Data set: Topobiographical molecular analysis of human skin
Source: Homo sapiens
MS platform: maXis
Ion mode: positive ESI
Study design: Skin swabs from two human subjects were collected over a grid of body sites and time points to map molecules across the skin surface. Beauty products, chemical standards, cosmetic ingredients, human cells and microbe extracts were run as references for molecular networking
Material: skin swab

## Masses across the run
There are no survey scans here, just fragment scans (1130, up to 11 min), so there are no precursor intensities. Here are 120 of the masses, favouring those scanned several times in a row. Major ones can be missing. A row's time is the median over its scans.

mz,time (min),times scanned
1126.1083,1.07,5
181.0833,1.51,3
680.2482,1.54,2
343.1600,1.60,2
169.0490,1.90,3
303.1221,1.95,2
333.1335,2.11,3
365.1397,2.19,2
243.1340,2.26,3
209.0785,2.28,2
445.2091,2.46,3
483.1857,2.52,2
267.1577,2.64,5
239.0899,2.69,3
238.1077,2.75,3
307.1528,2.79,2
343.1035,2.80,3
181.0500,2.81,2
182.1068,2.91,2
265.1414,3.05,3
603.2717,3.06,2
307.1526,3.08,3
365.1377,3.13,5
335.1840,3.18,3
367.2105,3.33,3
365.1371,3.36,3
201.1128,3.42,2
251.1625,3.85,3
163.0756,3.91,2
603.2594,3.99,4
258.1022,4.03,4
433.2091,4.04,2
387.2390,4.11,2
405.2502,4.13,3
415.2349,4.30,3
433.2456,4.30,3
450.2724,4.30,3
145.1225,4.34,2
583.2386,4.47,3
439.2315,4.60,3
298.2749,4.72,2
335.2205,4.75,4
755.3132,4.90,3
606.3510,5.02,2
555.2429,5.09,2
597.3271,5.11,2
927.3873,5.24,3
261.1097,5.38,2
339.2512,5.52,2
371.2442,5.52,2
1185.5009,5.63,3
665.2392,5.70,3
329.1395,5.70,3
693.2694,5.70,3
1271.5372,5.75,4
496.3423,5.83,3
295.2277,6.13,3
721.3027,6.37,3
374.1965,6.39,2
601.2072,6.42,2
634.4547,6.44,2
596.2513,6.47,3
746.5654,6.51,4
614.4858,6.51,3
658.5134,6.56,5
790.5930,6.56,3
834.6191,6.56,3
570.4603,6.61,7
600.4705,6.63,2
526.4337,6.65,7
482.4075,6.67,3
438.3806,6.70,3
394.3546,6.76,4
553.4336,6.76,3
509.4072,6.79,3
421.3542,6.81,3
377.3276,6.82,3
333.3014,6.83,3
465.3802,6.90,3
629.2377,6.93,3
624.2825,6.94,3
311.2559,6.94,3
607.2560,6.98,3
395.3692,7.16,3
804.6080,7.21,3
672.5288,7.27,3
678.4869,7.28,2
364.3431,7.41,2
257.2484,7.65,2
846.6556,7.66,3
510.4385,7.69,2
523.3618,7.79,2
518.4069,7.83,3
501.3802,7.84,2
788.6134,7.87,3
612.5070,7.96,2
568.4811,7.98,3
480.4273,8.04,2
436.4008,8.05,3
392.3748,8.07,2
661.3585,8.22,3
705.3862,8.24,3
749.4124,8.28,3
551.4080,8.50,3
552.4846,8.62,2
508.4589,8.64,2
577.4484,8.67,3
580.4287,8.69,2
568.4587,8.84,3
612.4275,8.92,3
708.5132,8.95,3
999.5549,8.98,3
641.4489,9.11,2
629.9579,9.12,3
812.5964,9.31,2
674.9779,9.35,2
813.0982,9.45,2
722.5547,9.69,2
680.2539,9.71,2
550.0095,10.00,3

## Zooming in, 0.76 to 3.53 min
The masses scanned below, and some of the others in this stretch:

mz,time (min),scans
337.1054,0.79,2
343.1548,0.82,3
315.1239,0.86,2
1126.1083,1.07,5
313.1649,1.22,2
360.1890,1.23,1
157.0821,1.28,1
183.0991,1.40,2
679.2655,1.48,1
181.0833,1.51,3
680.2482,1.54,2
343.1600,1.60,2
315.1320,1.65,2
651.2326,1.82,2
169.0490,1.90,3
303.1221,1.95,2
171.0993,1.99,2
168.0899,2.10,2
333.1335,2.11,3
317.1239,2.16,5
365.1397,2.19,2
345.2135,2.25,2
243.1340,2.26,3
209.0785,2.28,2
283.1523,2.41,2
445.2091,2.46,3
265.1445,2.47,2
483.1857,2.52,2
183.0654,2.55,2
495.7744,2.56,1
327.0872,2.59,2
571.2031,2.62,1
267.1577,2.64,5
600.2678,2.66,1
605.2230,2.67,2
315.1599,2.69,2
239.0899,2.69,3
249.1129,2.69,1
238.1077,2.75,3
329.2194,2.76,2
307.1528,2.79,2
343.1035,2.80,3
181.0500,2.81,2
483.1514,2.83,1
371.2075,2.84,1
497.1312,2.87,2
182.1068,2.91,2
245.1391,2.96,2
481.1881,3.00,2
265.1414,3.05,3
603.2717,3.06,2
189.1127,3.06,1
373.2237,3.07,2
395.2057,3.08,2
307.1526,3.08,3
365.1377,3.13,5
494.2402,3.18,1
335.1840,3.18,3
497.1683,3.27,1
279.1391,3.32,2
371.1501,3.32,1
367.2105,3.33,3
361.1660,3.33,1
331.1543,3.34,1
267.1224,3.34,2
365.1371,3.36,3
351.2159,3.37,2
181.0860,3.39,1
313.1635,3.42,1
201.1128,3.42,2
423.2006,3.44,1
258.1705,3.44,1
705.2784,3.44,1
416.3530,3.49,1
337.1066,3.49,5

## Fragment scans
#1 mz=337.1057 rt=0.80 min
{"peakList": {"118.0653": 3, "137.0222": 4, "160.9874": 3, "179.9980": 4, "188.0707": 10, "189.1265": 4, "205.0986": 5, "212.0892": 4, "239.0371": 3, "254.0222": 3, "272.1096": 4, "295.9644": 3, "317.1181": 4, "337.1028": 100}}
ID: Tentative composition C18H18NaO5+. Another ion of the same compound would help confirm this.

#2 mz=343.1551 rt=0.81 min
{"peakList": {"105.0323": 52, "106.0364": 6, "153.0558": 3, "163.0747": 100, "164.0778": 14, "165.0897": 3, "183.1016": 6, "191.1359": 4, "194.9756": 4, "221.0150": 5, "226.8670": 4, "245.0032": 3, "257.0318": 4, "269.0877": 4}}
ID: Tentatively Di(propylene glycol) dibenzoate, CC(COCC(C)OC(=O)c1ccccc1)OC(=O)c1ccccc1 (C20H22O5, [M+H]+). Class: Benzene and substituted derivatives. A better scan would help confirm this.
Structure candidates for C20H22O5 [M+H]+, most likely first:
  Di(propylene glycol) dibenzoate, CC(COCC(C)OC(=O)c1ccccc1)OC(=O)c1ccccc1, p=0.53
  2-(2-benzoyloxypropoxy)propyl benzoate, CC(COC(=O)c1ccccc1)OCC(C)OC(=O)c1ccccc1, p=0.16
  3-(3-benzoyloxypropoxy)propyl benzoate, O=C(OCCCOCCCOC(=O)c1ccccc1)c1ccccc1, p=0.05
  2-(1-benzoyloxypropan-2-yloxy)propyl benzoate, CC(COC(=O)c1ccccc1)OC(C)COC(=O)c1ccccc1, p=0.05
  not listed, p=0.21
Annotated peaks:
  m/z 105.0323 C7H5O+
  m/z 163.0747 C10H11O2+
  m/z 183.1016 C10H15O3+

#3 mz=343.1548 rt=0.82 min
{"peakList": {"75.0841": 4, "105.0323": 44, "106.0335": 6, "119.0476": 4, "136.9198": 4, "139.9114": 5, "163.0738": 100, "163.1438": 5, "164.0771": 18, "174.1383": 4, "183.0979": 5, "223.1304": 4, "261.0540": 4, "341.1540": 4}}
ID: Likely Di(propylene glycol) dibenzoate, CC(COCC(C)OC(=O)c1ccccc1)OC(=O)c1ccccc1 or a close isomer (C20H22O5, [M+H]+). Class: Benzene and substituted derivatives.
Structure candidates for C20H22O5 [M+H]+, most likely first:
  Di(propylene glycol) dibenzoate, CC(COCC(C)OC(=O)c1ccccc1)OC(=O)c1ccccc1, p=0.29
  2-(2-benzoyloxypropoxy)propyl benzoate, CC(COC(=O)c1ccccc1)OCC(C)OC(=O)c1ccccc1, p=0.11
  3-(3-benzoyloxypropoxy)propyl benzoate, O=C(OCCCOCCCOC(=O)c1ccccc1)c1ccccc1, p=0.10
  2-(1-benzoyloxypropan-2-yloxy)propyl benzoate, CC(COC(=O)c1ccccc1)OC(C)COC(=O)c1ccccc1, p=0.09
  not listed, p=0.41
Annotated peaks:
  m/z 105.0323 C7H5O+
  m/z 119.0476 C8H7O+
  m/z 163.0738 C10H11O2+
  m/z 223.1304 C13H19O3+

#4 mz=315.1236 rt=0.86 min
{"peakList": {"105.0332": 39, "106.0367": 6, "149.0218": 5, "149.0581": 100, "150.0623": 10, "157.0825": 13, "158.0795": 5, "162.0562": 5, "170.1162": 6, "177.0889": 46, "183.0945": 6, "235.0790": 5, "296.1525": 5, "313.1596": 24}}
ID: [M+H]+ of C18H18O5, probably Diethylene glycol dibenzoate, O=C(OCCOCCOC(=O)c1ccccc1)c1ccccc1.
Structure candidates for C18H18O5 [M+H]+, most likely first:
  Diethylene glycol dibenzoate, O=C(OCCOCCOC(=O)c1ccccc1)c1ccccc1, p=0.81
  not listed, p=0.19
Annotated peaks:
  m/z 105.0332 C7H5O+ benzoyl
  m/z 149.0218 C8H5O3+
  m/z 149.0581 C9H9O2+ (piece *CCOC(=O)c1ccccc1)
  m/z 177.0889 C11H13O2+

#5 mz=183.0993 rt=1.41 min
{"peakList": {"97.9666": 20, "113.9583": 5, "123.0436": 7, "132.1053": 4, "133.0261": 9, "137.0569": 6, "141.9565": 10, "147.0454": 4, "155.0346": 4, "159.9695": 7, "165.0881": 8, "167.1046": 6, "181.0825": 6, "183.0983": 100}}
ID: Tentative composition C10H15O3+. A better scan would help confirm this.

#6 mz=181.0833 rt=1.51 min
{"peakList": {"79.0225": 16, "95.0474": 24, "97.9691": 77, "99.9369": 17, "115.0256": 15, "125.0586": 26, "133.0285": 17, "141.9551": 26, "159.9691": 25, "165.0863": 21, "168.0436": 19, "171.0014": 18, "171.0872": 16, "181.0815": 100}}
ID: Tentative composition C8H14NaO3+. Another ion of the same compound would help confirm this. Much of the strong signal is not assigned to this ion.

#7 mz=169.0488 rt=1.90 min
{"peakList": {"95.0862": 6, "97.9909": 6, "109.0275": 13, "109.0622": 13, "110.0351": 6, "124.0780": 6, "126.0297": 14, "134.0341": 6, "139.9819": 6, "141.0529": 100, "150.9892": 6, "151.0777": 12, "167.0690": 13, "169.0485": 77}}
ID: Tentative composition C8H9O4+.
Structure candidates for C8H8O4 [M+H]+, most likely first:
  2,6-Dimethoxyquinone, COC1=CC(=O)C=C(OC)C1=O, p=0.17
  (4-methoxy-6-oxocyclohexa-1,3-dien-1-yl) formate, COC1=CC=C(OC=O)C(=O)C1, p=0.05
  (2-hydroxy-4-methoxyphenyl) formate, COc1ccc(OC=O)c(O)c1, p=0.04
  not listed, p=0.74
Annotated peaks:
  m/z 109.0275 C6H5O2+ (C2H4O2 lost)
  m/z 141.0529 C7H9O3+ (CO lost)
  m/z 169.0485 C8H9O4+ precursor

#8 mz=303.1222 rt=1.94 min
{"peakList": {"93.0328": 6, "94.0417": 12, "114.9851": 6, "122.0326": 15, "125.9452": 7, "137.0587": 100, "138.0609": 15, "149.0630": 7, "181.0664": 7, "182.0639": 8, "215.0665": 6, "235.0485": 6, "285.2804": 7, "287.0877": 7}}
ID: Ion C17H19O5+, likely [M+H]+ of C17H18O5; structure open. A better scan would help confirm this.
Structure candidates for C17H18O5 [M+H]+, most likely first:
  COc1ccc(CCC(=O)c2c(O)cc(C)cc2O)cc1O, p=0.07
  Griffithane D, COC1=CC(=O)C(CCCc2ccc(O)c(OC)c2)=CC1=O, p=0.03
  not listed, p=0.90
Annotated peaks:
  m/z 93.0328 C6H5O+
  m/z 137.0587 C8H9O2+
  m/z 215.0665 C13H11O3+ (C4H8O2 lost)
  m/z 287.0877 C16H15O5+ (CH4 lost)

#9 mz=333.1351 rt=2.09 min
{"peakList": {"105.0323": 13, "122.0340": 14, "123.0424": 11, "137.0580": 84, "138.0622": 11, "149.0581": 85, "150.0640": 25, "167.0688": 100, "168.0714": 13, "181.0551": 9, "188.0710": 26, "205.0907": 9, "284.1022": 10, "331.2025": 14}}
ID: Tentative composition C18H21O6+. A better scan would help confirm this.
Annotated peaks:
  m/z 105.0323 C7H5O+
  m/z 123.0424 C7H7O2+
  m/z 137.0580 C8H9O2+
  m/z 149.0581 C9H9O2+
  m/z 167.0688 C9H11O3+

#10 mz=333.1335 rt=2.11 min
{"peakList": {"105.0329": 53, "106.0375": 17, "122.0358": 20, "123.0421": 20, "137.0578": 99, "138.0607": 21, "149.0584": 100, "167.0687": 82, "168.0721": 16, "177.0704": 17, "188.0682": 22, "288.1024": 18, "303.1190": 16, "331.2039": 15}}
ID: Tentative composition C18H21O6+.
Annotated peaks:
  m/z 105.0329 C7H5O+
  m/z 123.0421 C7H7O2+
  m/z 137.0578 C8H9O2+
  m/z 149.0584 C9H9O2+
  m/z 167.0687 C9H11O3+
  m/z 177.0704 C14H9+
  m/z 303.1190 C17H19O5+ (CH2O lost)

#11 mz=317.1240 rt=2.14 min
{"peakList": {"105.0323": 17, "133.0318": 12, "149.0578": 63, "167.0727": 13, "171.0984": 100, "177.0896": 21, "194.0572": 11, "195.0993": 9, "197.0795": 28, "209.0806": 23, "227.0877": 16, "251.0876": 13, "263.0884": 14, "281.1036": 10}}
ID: Ion C14H21O8+, likely [M+H]+ of C14H20O8; structure open. A better scan would help confirm this.
Annotated peaks:
  m/z 105.0323 C7H5O+
  m/z 149.0578 C9H9O2+
  m/z 177.0896 C11H13O2+
  m/z 195.0993 C11H15O3+
  m/z 197.0795 C10H13O4+
  m/z 209.0806 C11H13O4+
  m/z 227.0877 C11H15O5+ (C3H6O3 lost)
  m/z 251.0876 C13H15O5+
  m/z 263.0884 C14H15O5+ (3 H2O lost)
  m/z 281.1036 C14H17O6+ (2 H2O lost)

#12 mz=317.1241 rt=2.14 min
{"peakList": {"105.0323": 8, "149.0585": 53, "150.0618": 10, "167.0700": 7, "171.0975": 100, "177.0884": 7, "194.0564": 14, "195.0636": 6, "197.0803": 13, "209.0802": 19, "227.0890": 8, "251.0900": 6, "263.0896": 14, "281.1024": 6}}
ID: Ion C14H21O8+, likely [M+H]+ of C14H20O8; structure open. A better scan would help confirm this.
Annotated peaks:
  m/z 105.0323 C7H5O+
  m/z 149.0585 C9H9O2+
  m/z 167.0700 C9H11O3+
  m/z 177.0884 C11H13O2+
  m/z 195.0636 C10H11O4+
  m/z 197.0803 C10H13O4+
  m/z 209.0802 C11H13O4+
  m/z 227.0890 C11H15O5+ (C3H6O3 lost)
  m/z 251.0900 C13H15O5+
  m/z 263.0896 C14H15O5+ (3 H2O lost)
  m/z 281.1024 C14H17O6+ (2 H2O lost)

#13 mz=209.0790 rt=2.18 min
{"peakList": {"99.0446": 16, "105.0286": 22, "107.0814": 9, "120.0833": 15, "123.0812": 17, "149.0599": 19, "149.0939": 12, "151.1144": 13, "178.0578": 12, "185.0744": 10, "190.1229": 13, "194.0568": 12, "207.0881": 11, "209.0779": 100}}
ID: Tentative composition C11H13O4+. A better scan would help confirm this.

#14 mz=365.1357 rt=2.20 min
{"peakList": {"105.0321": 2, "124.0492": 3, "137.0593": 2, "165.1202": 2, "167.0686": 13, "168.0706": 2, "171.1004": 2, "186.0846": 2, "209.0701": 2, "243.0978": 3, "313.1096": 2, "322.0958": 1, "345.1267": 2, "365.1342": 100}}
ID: Composition C20H22NaO5+; not identified further. Another ion of the same compound would help confirm this.
Annotated peaks:
  m/z 137.0593 C8H9O2+
  m/z 171.1004 C9H15O3+
  m/z 365.1342 C20H22NaO5+ precursor

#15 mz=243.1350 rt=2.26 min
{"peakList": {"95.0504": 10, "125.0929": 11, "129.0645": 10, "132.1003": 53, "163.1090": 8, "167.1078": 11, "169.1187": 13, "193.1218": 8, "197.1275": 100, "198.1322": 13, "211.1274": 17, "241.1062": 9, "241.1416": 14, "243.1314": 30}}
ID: Ion C11H19N2O4+, likely [M+H]+ of C11H18N2O4; structure open. A better scan would help confirm this.
Structure candidates for C11H18N2O4 [M+H]+, most likely first:
  Pyroglutamylleucine, CC(C)CC(NC(=O)C1CCC(=O)N1)C(=O)O, p=0.24
  PyroglutamylIsoleucine, CCC(C)C(NC(=O)C1CCC(=O)N1)C(=O)O, p=0.09
  not listed, p=0.67
Annotated peaks:
  m/z 95.0504 C6H7O+
  m/z 129.0645 C5H9N2O2+
  m/z 132.1003 C6H14NO2+
  m/z 197.1275 C10H17N2O2+ (CH2O2 lost)
  m/z 243.1314 C11H19N2O4+ precursor

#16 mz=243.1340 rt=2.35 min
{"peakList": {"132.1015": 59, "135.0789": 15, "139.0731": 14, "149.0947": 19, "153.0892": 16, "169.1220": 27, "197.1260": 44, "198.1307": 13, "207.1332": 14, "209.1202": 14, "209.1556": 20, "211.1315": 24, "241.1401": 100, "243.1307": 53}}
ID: Tentative composition C11H19N2O4+. A better scan would help confirm this.

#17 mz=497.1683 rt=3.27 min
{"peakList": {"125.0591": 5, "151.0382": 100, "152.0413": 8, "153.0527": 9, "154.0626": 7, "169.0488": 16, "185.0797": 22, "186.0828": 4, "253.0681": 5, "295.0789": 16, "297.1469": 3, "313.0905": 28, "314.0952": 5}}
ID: Tentatively COc1cc(C(=O)OCC2OC(Oc3cc(OC)c(OC)c(OC)c3)C(O)C(O)C2O)ccc1O or a related isomer (C23H28O12, [M+H]+). Class: Tannins.
Annotated peaks:
  m/z 125.0591 C7H9O2+
  m/z 151.0382 C8H7O3+
  m/z 153.0527 C8H9O3+
  m/z 169.0488 C8H9O4+
  m/z 185.0797 C9H13O4+
  m/z 253.0681 C12H13O6+
  m/z 295.0789 C14H15O7+
  m/z 313.0905 C14H17O8+

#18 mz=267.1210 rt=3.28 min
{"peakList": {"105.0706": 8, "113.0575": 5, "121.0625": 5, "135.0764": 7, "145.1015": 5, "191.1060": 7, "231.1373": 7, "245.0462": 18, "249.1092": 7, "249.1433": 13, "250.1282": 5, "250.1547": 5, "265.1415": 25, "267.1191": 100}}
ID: Tentative composition C14H19O5+. A better scan would help confirm this.

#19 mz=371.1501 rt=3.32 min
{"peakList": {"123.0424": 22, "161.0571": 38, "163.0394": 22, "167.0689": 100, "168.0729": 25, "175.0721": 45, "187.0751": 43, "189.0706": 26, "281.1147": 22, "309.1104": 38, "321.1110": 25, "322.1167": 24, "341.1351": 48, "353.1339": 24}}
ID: Tentative composition C21H23O6+.
Annotated peaks:
  m/z 123.0424 C7H7O2+
  m/z 161.0571 C10H9O2+
  m/z 163.0394 C9H7O3+
  m/z 167.0689 C9H11O3+
  m/z 187.0751 C12H11O2+
  m/z 189.0706 C15H9+
  m/z 281.1147 C18H17O3+ (C3H6O3 lost)
  m/z 309.1104 C19H17O4+ (C2H6O2 lost)
  m/z 321.1110 C20H17O4+
  m/z 341.1351 C20H21O5+ (CH2O lost)
  m/z 353.1339 C21H21O5+ (H2O lost)

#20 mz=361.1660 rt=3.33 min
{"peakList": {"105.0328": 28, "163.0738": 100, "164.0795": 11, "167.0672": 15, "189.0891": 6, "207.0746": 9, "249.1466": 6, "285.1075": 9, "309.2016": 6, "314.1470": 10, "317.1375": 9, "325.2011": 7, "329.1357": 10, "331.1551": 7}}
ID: Tentative composition C20H25O6+.
Annotated peaks:
  m/z 105.0328 C7H5O+
  m/z 163.0738 C10H11O2+
  m/z 189.0891 C12H13O2+
  m/z 249.1466 C15H21O3+
  m/z 285.1075 C17H17O4+ (C3H8O2 lost)
  m/z 317.1375 C18H21O5+ (C2H4O lost)
  m/z 329.1357 C19H21O5+ (CH4O lost)
  m/z 331.1551 C19H23O5+ (CH2O lost)

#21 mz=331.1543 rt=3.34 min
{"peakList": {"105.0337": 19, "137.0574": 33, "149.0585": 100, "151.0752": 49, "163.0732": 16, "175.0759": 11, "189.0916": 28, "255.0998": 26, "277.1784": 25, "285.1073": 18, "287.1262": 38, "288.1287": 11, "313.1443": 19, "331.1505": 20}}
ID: Ion C19H23O5+, likely [M+H]+ of C19H22O5; structure open.
Annotated peaks:
  m/z 105.0337 C7H5O+
  m/z 137.0574 C8H9O2+
  m/z 149.0585 C9H9O2+
  m/z 151.0752 C9H11O2+
  m/z 163.0732 C10H11O2+
  m/z 175.0759 C11H11O2+
  m/z 189.0916 C12H13O2+
  m/z 255.0998 C16H15O3+ (C3H8O2 lost)
  m/z 285.1073 C17H17O4+ (C2H6O lost)
  m/z 287.1262 C17H19O4+ (C2H4O lost)
  m/z 313.1443 C19H21O4+ (H2O lost)
  m/z 331.1505 C19H23O5+ precursor

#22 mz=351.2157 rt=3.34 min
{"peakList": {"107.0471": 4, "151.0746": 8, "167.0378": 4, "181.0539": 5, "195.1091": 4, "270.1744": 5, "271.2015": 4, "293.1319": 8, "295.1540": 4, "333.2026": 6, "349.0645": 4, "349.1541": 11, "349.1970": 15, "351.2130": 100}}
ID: Tentative composition C20H31O5+. A better scan would help confirm this.

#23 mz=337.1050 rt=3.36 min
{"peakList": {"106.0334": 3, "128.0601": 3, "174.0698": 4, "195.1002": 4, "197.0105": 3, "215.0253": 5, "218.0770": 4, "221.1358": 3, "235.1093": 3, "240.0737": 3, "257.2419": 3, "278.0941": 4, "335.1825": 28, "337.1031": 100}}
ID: Composition C18H18NaO5+; not identified further. Another ion of the same compound would help confirm this.

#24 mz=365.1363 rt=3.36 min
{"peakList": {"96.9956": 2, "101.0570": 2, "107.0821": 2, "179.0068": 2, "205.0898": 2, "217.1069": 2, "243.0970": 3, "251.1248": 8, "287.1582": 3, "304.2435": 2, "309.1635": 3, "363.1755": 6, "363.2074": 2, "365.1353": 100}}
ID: Composition C20H22NaO5+; not identified further. Another ion of the same compound would help confirm this.

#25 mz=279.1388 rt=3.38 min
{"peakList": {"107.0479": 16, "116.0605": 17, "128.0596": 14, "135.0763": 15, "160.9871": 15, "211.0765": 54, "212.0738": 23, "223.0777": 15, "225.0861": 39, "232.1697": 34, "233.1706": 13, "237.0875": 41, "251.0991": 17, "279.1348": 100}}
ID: Tentative composition C19H19O2+. A better scan would help confirm this.

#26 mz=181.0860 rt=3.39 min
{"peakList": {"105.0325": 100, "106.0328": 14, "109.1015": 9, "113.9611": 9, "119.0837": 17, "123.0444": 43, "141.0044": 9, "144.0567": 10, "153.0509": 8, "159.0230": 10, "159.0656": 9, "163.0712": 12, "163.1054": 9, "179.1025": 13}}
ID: Ion C10H13O3+, likely [M+H]+ of C10H12O3; structure open.
Structure candidates for C10H12O3 [M+H]+, most likely first:
  2-hydroxypropyl benzoate, CC(O)COC(=O)c1ccccc1, p=0.38
  1-hydroxypropan-2-yl benzoate, CC(CO)OC(=O)c1ccccc1, p=0.05
  not listed, p=0.57
Annotated peaks:
  m/z 105.0325 C7H5O+ (C3H8O2 lost)
  m/z 109.1015 C8H13+ (C2O3 lost)
  m/z 119.0837 C9H11+ (CH2O3 lost)
  m/z 123.0444 C7H7O2+ (C3H6O lost)

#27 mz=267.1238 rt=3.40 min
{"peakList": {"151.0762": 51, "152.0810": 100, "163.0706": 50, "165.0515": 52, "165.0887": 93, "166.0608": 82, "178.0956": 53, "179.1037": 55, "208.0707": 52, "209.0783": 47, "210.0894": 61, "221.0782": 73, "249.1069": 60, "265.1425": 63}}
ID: Ion C14H19O5+, likely [M+H]+ of C14H18O5; structure open. A better scan would help confirm this.
Annotated peaks:
  m/z 151.0762 C9H11O2+
  m/z 165.0887 C10H13O2+
  m/z 179.1037 C11H15O2+ (C3H4O3 lost)
  m/z 209.0783 C11H13O4+ (C3H6O lost)
  m/z 221.0782 C12H13O4+ (C2H6O lost)

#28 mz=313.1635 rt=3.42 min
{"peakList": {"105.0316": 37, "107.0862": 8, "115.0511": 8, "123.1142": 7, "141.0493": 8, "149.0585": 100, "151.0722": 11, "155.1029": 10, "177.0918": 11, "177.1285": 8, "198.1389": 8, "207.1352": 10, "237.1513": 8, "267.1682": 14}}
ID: Ion C14H26NaO6+, likely [M+Na]+ of C14H26O6; structure open. Another ion of the same compound would help confirm this.
Annotated peaks:
  m/z 107.0862 C8H11+
  m/z 149.0585 C9H9O2+
  m/z 151.0722 C7H12NaO2+
  m/z 155.1029 C7H16NaO2+
  m/z 177.0918 C11H13O2+
  m/z 177.1285 C12H17O+

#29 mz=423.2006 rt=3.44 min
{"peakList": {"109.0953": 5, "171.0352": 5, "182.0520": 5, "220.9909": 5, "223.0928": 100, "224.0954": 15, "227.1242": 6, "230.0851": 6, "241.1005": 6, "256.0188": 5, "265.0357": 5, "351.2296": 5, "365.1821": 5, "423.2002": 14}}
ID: Tentative composition C20H32NaO8+. A better scan would help confirm this.
Annotated peaks:
  m/z 241.1005 C10H18NaO5+
  m/z 423.2002 C20H32NaO8+ precursor

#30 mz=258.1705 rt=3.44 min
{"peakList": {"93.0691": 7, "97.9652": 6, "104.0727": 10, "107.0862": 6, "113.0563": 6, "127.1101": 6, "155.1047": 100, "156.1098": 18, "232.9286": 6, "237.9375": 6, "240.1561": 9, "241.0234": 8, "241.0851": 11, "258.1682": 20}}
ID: Tentative composition C13H24NO4+.
Annotated peaks:
  m/z 93.0691 C7H9+
  m/z 107.0862 C8H11+
  m/z 127.1101 C8H15O+
  m/z 155.1047 C9H15O2+
  m/z 240.1561 C13H22NO3+ (H2O lost)
  m/z 258.1682 C13H24NO4+ precursor

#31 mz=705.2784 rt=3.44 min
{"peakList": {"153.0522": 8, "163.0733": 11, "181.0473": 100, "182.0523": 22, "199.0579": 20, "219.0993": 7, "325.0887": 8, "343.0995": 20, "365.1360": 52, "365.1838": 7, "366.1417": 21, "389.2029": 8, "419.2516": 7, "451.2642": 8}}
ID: Ion C35H45O15+, likely [M+H]+ of C35H44O15; structure open. Class: Lignan glycosides. A better scan would help confirm this.
Structure candidates for C35H44O15 [M+H]+, most likely first:
  COc1cc(CC(CO)C(CO)Cc2ccc(OC3OC(COC(=O)c4cc(OC)c(O)c(OC)c4)C(O)C(O)C3O)c(OC)c2)ccc1O (in silico), p=0.13
  not listed, p=0.87
Annotated peaks:
  m/z 153.0522 C8H9O3+
  m/z 163.0733 C10H11O2+
  m/z 181.0473 C9H9O4+
  m/z 199.0579 C9H11O5+
  m/z 219.0993 C13H15O3+
  m/z 325.0887 C15H17O8+
  m/z 343.0995 C15H19O9+
  m/z 365.1360 C22H21O5+
  m/z 365.1838 C27H25O+
  m/z 389.2029 C15H33O11+
  m/z 419.2516 C28H35O3+

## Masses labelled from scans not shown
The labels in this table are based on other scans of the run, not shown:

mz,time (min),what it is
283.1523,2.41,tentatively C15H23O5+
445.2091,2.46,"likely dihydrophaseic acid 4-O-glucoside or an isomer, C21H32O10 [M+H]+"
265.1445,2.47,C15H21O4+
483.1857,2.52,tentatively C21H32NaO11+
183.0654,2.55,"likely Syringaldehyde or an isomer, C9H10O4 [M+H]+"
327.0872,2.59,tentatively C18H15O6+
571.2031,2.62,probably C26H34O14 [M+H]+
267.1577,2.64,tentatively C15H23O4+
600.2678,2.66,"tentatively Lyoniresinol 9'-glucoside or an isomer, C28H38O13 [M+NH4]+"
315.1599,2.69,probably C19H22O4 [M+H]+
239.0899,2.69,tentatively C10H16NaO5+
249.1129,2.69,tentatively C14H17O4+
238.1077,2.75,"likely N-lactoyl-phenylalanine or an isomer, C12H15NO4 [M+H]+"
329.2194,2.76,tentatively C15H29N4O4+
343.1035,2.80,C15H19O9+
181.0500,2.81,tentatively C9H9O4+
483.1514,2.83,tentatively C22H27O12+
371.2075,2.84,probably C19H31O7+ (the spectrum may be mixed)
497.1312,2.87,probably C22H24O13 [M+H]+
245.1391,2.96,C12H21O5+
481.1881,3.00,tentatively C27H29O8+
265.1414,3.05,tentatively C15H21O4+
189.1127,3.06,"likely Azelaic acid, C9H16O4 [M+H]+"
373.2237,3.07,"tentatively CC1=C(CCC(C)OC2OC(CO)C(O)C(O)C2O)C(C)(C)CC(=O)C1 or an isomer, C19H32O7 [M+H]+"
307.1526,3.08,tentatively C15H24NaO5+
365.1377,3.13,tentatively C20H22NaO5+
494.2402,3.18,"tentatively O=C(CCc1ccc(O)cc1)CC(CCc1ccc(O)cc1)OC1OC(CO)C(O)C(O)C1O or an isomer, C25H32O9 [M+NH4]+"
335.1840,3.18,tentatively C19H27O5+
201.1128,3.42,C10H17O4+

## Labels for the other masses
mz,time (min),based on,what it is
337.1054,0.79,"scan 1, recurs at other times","tentatively C18H18NaO5+ (perhaps background, or a peak's tail)"
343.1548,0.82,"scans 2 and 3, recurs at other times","likely Di(propylene glycol) dibenzoate or an isomer, C20H22O5 [M+H]+, usually a lab contaminant (perhaps background, or a peak's tail)"
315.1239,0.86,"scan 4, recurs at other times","likely Diethylene glycol dibenzoate, C18H18O5 [M+H]+, usually a lab contaminant (perhaps background, or a peak's tail)"
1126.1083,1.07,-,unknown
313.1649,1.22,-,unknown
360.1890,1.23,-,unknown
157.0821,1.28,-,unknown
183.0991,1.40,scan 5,tentatively C10H15O3+
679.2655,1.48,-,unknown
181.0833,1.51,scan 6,tentatively C8H14NaO3+ (the spectrum may be mixed)
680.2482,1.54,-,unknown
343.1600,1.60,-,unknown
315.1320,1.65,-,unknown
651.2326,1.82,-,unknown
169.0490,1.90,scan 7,tentatively C8H9O4+
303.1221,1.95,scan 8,probably C17H18O5 [M+H]+
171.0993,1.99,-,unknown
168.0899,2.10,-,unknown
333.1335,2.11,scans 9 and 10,tentatively C18H21O6+
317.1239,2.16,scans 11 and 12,probably C14H20O8 [M+H]+
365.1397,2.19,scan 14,probably C20H22NaO5+
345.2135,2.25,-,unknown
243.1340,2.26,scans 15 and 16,probably C11H18N2O4 [M+H]+
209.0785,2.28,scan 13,tentatively C11H13O4+
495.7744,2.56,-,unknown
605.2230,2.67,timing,probably [M+Na]+ of the molecule that gives 600.2678 (tentatively Lyoniresinol 9'-glucoside or an isomer)
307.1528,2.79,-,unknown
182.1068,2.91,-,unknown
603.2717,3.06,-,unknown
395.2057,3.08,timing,probably [M+Na]+ of the molecule that gives 373.2237 (C19H32O7)
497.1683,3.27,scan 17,"tentatively COc1cc(C(=O)OCC2OC(Oc3cc(OC)c(OC)c(OC)c3)C(O)C(O)C2O)ccc1O or an isomer, C23H28O12 [M+H]+"
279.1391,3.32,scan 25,tentatively C19H19O2+
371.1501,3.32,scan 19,tentatively C21H23O6+
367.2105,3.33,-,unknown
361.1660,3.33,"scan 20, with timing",probably [2M+H]+ of the molecule that gives 181.0860 (C10H12O3)
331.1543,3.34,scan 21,probably C19H22O5 [M+H]+
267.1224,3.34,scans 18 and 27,probably C14H18O5 [M+H]+
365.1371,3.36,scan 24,probably C20H22NaO5+
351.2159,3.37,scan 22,tentatively C20H31O5+
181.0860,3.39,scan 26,probably C10H12O3 [M+H]+
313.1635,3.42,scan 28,probably C14H26O6 [M+Na]+
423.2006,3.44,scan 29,tentatively C20H32NaO8+
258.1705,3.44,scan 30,tentatively C13H24NO4+
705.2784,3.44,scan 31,probably C35H44O15 [M+H]+
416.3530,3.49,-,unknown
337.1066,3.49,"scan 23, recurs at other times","probably C18H18NaO5+ (perhaps background, or a peak's tail)"

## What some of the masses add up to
- At 2.66 min, 2 masses probably come from one molecule, tentatively Lyoniresinol 9'-glucoside or an isomer (C28H38O13): 600.2678 [M+NH4]+ and 605.2230 [M+Na]+.
- At 3.07 min, 2 masses probably come from one molecule, tentatively CC1=C(CCC(C)OC2OC(CO)C(O)C(O)C2O)C(C)(C)CC(=O)C1 or an isomer (C19H32O7): 373.2237 [M+H]+ and 395.2057 [M+Na]+.
- At 3.39 min, 2 masses probably come from one molecule, C10H12O3: 181.0860 [M+H]+ and 361.1660 [2M+H]+.